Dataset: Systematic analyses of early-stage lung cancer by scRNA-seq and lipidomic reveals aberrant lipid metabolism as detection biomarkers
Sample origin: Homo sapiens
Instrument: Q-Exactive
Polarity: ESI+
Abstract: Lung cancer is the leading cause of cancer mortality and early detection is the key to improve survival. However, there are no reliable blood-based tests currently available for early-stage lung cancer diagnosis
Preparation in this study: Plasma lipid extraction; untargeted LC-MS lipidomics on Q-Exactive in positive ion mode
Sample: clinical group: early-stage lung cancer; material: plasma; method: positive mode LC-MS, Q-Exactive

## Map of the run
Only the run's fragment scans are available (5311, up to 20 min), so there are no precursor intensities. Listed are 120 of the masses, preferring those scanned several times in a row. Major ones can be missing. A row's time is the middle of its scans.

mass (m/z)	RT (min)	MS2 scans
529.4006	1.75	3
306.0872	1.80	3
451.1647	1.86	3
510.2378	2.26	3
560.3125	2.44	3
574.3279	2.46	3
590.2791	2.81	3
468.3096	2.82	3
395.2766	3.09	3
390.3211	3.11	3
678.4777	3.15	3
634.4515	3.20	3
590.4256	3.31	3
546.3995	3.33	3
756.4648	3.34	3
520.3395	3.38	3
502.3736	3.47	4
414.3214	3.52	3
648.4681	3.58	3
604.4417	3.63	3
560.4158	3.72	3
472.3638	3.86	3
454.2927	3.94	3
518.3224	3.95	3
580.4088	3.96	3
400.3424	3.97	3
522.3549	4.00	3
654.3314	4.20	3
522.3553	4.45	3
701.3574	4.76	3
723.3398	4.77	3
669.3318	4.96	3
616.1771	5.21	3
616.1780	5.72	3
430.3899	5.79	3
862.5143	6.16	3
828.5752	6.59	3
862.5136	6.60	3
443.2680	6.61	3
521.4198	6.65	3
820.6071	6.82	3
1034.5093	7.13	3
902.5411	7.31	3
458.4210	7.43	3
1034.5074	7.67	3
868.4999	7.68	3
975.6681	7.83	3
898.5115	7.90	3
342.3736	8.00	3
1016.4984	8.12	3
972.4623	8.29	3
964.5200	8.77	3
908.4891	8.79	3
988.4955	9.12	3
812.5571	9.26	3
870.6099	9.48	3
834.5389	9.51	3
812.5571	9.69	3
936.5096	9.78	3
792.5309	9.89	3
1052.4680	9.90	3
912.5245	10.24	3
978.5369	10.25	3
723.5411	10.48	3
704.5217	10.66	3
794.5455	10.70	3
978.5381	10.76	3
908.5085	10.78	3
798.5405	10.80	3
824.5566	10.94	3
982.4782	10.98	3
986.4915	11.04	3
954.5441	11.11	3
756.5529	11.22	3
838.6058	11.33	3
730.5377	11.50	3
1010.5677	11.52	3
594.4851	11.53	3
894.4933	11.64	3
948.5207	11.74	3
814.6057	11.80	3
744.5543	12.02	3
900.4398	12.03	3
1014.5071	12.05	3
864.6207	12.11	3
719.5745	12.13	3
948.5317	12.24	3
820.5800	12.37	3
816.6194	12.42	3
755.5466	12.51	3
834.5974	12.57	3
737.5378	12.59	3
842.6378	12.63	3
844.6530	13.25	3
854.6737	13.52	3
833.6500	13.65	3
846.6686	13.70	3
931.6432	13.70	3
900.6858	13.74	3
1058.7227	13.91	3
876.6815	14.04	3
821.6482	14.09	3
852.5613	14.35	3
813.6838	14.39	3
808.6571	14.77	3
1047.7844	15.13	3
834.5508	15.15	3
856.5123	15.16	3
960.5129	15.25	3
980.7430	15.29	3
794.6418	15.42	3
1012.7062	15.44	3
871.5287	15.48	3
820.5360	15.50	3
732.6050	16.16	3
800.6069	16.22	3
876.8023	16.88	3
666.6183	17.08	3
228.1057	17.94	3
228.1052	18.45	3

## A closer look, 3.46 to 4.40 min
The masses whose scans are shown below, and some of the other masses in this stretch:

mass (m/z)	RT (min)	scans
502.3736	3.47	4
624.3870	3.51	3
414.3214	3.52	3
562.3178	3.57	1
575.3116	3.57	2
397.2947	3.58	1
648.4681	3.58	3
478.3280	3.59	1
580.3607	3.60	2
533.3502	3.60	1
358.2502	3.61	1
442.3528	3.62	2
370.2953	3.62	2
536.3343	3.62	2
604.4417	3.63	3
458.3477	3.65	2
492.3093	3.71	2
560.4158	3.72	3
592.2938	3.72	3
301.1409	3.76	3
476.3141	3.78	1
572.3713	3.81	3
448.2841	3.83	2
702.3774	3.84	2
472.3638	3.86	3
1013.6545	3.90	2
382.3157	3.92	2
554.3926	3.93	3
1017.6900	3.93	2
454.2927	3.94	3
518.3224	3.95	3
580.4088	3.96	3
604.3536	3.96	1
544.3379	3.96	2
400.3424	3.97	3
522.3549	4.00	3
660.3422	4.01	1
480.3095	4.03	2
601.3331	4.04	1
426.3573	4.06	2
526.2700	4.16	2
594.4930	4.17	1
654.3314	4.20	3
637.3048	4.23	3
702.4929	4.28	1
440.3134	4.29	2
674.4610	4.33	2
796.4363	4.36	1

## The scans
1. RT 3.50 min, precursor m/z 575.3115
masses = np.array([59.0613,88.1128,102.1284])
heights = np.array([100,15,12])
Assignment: Ion formula C30H49NaO7P+; adduct and structure open. This ion alone may not settle the call. Much of the strong signal is not assigned to this ion.

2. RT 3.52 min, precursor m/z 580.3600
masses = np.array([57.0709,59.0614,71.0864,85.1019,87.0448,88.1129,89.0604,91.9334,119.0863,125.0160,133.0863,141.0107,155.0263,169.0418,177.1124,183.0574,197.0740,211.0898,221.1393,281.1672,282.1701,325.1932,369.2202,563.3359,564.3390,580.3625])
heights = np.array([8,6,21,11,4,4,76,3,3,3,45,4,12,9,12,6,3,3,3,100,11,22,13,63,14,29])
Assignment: Best ion formula, uncertain: C29H55ClNO8+. Confidence 0.64.
Peaks:
  m/z 57.0709 C4H9+
  m/z 71.0864 C5H11+
  m/z 85.1019 C6H13+
  m/z 87.0448 C4H7O2+
  m/z 141.0107 C7H6ClO+
  m/z 155.0263 C8H8ClO+
  m/z 169.0418 C9H10ClO+
  m/z 183.0574 C10H12ClO+
  m/z 281.1672 C17H26ClO+
  m/z 563.3359 C29H52ClO8+ (NH3 lost)
  m/z 580.3625 precursor
Candidates for C29H51ClO8 [M+NH4]+, with the chance of each:
  CCCCCCCCCc1ccc(OCCOCCOCCOCCOCCOCCOCCO)c(Cl)c1 (in silico) (18%)
  not listed (82%)

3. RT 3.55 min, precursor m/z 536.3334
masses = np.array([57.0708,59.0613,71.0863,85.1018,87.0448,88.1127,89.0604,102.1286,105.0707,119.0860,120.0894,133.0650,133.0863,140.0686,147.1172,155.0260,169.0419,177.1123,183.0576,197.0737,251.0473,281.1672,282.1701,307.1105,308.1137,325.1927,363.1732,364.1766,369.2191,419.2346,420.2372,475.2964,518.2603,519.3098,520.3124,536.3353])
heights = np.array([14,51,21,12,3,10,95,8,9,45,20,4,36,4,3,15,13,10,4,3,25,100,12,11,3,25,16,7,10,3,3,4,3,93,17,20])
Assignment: Neutral losses: NH3 to 519.3098. Low-mass fragments fit 119.0860 C9H11+, 105.0707 C8H9+, 102.1286 C6H16N+, 89.0604 C4H9O2+, 88.1127 C5H14N+, 85.1018 C6H13+, 71.0863 C5H11+, 59.0613 C2H7N2+, 57.0708 C4H9+.

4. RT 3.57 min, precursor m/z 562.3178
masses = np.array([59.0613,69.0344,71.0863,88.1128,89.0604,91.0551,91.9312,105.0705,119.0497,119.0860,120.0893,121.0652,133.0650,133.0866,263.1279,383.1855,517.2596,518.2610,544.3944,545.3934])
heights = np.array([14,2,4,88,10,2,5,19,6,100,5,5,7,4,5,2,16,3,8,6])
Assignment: Low-mass fragments fit 119.0860 C9H11+, 105.0705 C8H9+, 89.0604 C4H9O2+, 88.1128 C5H14N+, 59.0613 C2H7N2+.

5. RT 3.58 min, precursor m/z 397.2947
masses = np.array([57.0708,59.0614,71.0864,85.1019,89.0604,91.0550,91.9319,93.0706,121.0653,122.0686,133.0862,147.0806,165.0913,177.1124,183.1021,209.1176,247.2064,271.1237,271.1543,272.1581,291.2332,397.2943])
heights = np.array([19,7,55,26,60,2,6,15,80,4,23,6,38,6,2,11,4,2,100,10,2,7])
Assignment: Likely formula C23H40O5 ([M+H]+, ion C23H41O5+). Confidence 0.99. Class: Phenol ethers.
Peaks:
  m/z 57.0708 C4H9+
  m/z 71.0864 C5H11+
  m/z 85.1019 C6H13+
  m/z 93.0706 C7H9+
  m/z 121.0653 C8H9O+
  m/z 147.0806 C10H11O+
  m/z 165.0913 C10H13O2+
  m/z 209.1176 C12H17O3+
  m/z 271.1543 C14H23O5+
  m/z 397.2943 precursor
Candidates for C23H40O5 [M+H]+, with the chance of each:
  CCCCCCC(C)(C)c1ccc(OCCOCCOCCOCCO)cc1 (8%)
  nonoxynol 4, CCCCCCCCCc1ccc(OCCOCCOCCOCCO)cc1 (7%)
  not listed (85%)

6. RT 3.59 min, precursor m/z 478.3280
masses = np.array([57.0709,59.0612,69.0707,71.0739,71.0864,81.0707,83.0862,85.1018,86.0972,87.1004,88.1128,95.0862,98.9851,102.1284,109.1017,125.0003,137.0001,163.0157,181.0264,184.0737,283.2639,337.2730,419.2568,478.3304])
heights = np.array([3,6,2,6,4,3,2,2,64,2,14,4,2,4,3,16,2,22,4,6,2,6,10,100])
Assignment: Likely the lipid LPC 16:0 (C24H50NO7P, [M+H-H2O]+). Confidence 0.80.
Peaks:
  m/z 57.0709 C4H9+
  m/z 71.0864 C5H11+
  m/z 81.0707 C6H9+
  m/z 86.0972 C5H12N+
  m/z 88.1128 C5H14N+
  m/z 95.0862 C7H11+
  m/z 102.1284 C6H16N+
  m/z 109.1017 C8H13+
  m/z 125.0003 C2H6O4P+
  m/z 163.0157 C5H8O4P+
  m/z 181.0264 C5H10O5P+
  m/z 419.2568 C21H40O6P+ (C3H9N lost)
  m/z 478.3304 precursor

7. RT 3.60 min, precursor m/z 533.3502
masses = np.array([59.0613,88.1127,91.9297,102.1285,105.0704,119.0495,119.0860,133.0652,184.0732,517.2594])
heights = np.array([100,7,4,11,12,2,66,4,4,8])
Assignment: Best ion formula, uncertain: C30H50N2O4P+. This ion alone may not settle the call. Confidence 0.66.
Peaks:
  m/z 59.0613 C2H7N2+
  m/z 88.1127 C5H14N+
  m/z 102.1285 C6H16N+
  m/z 105.0704 C8H9+
  m/z 119.0860 C9H11+
  m/z 133.0652 C9H9O+

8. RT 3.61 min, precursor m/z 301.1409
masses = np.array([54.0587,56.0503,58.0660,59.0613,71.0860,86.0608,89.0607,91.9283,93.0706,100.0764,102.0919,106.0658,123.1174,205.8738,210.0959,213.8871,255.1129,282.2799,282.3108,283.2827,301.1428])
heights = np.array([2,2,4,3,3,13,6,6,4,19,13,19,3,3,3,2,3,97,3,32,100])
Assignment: Low-mass fragments fit 106.0658 C7H8N+, 89.0607 C4H9O2+, 86.0608 C4H8NO+.

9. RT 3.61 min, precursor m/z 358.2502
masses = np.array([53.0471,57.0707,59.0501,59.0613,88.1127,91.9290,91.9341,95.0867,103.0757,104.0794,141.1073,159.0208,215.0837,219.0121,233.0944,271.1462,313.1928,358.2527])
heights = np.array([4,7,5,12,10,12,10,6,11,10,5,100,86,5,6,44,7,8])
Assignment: Low-mass fragments fit 95.0867 C7H11+, 88.1127 C5H14N+, 59.0613 C2H7N2+, 57.0707 C4H9+. Formula candidates: C19H37NO3P+ 0.19; C21H32N3O2+ 0.08.

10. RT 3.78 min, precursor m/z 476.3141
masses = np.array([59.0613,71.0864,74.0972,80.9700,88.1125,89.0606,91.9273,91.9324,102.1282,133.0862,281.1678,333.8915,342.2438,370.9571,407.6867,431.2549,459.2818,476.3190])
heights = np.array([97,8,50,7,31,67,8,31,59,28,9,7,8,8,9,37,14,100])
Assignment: Low-mass fragments fit 102.1282 C6H16N+, 89.0606 C4H9O2+, 88.1125 C5H14N+, 74.0972 C4H12N+, 71.0864 C5H11+, 59.0613 C2H7N2+.

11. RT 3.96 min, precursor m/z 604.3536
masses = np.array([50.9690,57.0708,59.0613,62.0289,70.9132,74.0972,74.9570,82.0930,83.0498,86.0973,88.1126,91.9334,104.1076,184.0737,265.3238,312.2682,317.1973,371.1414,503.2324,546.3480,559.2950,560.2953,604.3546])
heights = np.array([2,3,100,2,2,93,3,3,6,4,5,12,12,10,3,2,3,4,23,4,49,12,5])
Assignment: Low-mass fragments fit 104.1076 C5H14NO+, 74.0972 C4H12N+, 59.0613 C2H7N2+.

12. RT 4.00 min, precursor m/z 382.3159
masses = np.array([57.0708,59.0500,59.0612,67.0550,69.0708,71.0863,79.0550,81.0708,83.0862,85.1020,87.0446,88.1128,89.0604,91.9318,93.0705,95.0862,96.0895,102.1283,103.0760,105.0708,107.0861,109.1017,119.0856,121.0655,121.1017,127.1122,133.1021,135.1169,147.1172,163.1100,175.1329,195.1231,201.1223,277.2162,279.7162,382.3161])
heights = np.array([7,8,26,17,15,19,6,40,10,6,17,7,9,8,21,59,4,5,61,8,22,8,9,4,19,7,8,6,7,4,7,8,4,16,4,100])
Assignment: Low-mass fragments fit 147.1172 C11H15+, 133.1021 C10H13+, 121.1017 C9H13+, 119.0856 C9H11+, 109.1017 C8H13+, 107.0861 C8H11+, 105.0708 C8H9+, 102.1283 C6H16N+, 95.0862 C7H11+, 93.0705 C7H9+, 89.0604 C4H9O2+, 88.1128 C5H14N+, 87.0446 C4H7O2+, 85.1020 C6H13+, 83.0862 C6H11+, 81.0708 C6H9+, 79.0550 C6H7+, 71.0863 C5H11+, 69.0708 C5H9+, 67.0550 C5H7+, 59.0612 C2H7N2+, 59.0500 C3H7O+, 57.0708 C4H9+.

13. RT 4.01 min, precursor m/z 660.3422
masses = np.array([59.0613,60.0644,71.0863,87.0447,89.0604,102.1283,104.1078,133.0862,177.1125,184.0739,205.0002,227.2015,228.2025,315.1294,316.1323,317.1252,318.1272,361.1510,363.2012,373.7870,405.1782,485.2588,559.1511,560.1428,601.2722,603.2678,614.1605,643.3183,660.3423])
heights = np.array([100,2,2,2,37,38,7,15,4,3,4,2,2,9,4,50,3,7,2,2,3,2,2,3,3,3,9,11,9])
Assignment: Neutral losses: NH3 to 643.3183. Low-mass fragments fit 104.1078 C5H14NO+, 102.1283 C6H16N+, 89.0604 C4H9O2+, 59.0613 C2H7N2+. Formula candidates: C33H50N5O7S+ 0.10.

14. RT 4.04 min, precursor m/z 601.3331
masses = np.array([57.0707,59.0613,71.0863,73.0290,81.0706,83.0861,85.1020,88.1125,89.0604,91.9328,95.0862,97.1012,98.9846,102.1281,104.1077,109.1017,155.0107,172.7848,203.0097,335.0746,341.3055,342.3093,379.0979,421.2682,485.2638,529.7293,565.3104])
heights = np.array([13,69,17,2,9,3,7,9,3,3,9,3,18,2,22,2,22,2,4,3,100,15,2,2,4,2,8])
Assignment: A weak lead: LPI 18:0, C27H53O12P, [M+H]+. Confidence 0.67.
Peaks:
  m/z 57.0707 C4H9+
  m/z 71.0863 C5H11+
  m/z 81.0706 C6H9+
  m/z 85.1020 C6H13+
  m/z 95.0862 C7H11+
  m/z 98.9846 H4O4P+
  m/z 155.0107 C3H8O5P+
  m/z 341.3055 C21H41O3+

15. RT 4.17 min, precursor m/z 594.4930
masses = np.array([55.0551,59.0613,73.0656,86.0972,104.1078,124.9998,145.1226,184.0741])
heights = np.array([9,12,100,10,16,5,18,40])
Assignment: Low-mass fragments fit 104.1078 C5H14NO+, 86.0972 C5H12N+, 73.0656 C4H9O+, 59.0613 C2H7N2+, 55.0551 C4H7+.

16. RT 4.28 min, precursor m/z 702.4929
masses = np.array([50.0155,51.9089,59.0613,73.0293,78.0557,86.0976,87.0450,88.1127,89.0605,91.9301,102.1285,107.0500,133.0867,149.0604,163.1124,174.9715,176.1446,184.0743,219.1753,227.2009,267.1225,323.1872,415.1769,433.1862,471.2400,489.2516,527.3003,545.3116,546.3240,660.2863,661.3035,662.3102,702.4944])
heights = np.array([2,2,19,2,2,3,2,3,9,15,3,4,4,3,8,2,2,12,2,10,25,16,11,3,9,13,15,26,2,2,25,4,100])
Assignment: Low-mass fragments fit 102.1285 C6H16N+, 89.0605 C4H9O2+, 88.1127 C5H14N+, 87.0450 C4H7O2+, 86.0976 C5H12N+, 78.0557 C2H8NO2+, 73.0293 C3H5O2+, 59.0613 C2H7N2+.

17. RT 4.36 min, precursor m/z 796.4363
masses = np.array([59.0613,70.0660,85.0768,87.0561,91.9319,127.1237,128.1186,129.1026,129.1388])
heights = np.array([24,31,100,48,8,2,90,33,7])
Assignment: Low-mass fragments fit 129.1388 C7H17N2+, 87.0561 C3H7N2O+, 85.0768 C4H9N2+, 70.0660 C4H8N+, 59.0613 C2H7N2+.

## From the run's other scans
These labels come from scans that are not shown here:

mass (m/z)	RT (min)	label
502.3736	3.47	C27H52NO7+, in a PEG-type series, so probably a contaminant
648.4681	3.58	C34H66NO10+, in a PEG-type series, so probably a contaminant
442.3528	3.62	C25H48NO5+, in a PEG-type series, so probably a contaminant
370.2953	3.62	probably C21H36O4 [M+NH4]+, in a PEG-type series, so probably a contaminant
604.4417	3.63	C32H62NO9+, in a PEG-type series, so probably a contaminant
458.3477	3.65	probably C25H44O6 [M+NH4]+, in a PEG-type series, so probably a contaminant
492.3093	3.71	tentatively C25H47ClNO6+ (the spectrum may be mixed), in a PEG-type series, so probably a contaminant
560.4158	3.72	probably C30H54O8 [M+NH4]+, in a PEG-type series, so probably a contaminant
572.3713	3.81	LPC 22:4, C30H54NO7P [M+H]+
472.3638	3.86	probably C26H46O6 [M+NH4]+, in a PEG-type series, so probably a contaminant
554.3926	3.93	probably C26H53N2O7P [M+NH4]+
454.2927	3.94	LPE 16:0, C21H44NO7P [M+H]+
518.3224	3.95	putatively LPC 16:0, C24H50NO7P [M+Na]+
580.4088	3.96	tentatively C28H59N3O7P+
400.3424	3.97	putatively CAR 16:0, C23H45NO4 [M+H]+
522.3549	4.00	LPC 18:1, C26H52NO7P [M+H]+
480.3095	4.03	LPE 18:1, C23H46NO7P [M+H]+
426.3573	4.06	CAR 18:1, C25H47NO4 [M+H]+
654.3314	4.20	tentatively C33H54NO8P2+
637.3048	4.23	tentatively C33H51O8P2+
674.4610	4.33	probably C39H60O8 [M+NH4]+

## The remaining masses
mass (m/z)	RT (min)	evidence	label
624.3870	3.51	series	likely a PEG-type polymer or detergent, one of a series 44.026 Da apart in neutral mass
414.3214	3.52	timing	probably [M+NH4]+ of the molecule that gives 397.2947 (C23H40O5)
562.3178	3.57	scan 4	unlabelled
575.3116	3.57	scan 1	probably C30H49NaO7P+ (the spectrum may be mixed)
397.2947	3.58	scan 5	probably C23H40O5 [M+H]+
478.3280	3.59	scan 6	likely LPC 16:0, C24H50NO7P [M+H-H2O]+
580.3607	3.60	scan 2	tentatively C29H55ClNO8+, in a PEG-type series, so probably a contaminant
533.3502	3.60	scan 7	tentatively C30H50N2O4P+
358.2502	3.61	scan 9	unlabelled
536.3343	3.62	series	likely a PEG-type polymer or detergent, one of a series 44.026 Da apart in neutral mass
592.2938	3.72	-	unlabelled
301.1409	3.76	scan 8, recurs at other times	unlabelled (perhaps background, or a peak's tail)
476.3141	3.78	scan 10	unlabelled
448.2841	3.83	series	likely a PEG-type polymer or detergent, one of a series 44.026 Da apart in neutral mass
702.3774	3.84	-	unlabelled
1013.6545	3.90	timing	probably [2M+Na]+ of the molecule that gives 518.3224 (putatively LPC 16:0)
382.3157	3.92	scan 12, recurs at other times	unlabelled (perhaps background, or a peak's tail)
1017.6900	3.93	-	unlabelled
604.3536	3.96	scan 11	unlabelled
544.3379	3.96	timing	probably [M+Na]+ of the molecule that gives 522.3549 (LPC 18:1)
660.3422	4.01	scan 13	unlabelled
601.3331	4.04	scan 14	tentatively LPI 18:0, C27H53O12P [M+H]+
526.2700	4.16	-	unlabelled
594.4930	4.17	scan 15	unlabelled
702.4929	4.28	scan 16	unlabelled
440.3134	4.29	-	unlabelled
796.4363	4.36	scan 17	unlabelled

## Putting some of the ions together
- At 3.58 min, 2 masses probably come from one molecule, C23H40O5: 397.2947 [M+H]+ and 414.3214 [M+NH4]+.
- At 3.95 min, 2 masses probably come from one molecule, putatively LPC 16:0 (C24H50NO7P): 518.3224 [M+Na]+ and 1013.6545 [2M+Na]+.
- At 4.00 min, 2 masses probably come from one molecule, LPC 18:1 (C26H52NO7P): 522.3549 [M+H]+ and 544.3379 [M+Na]+.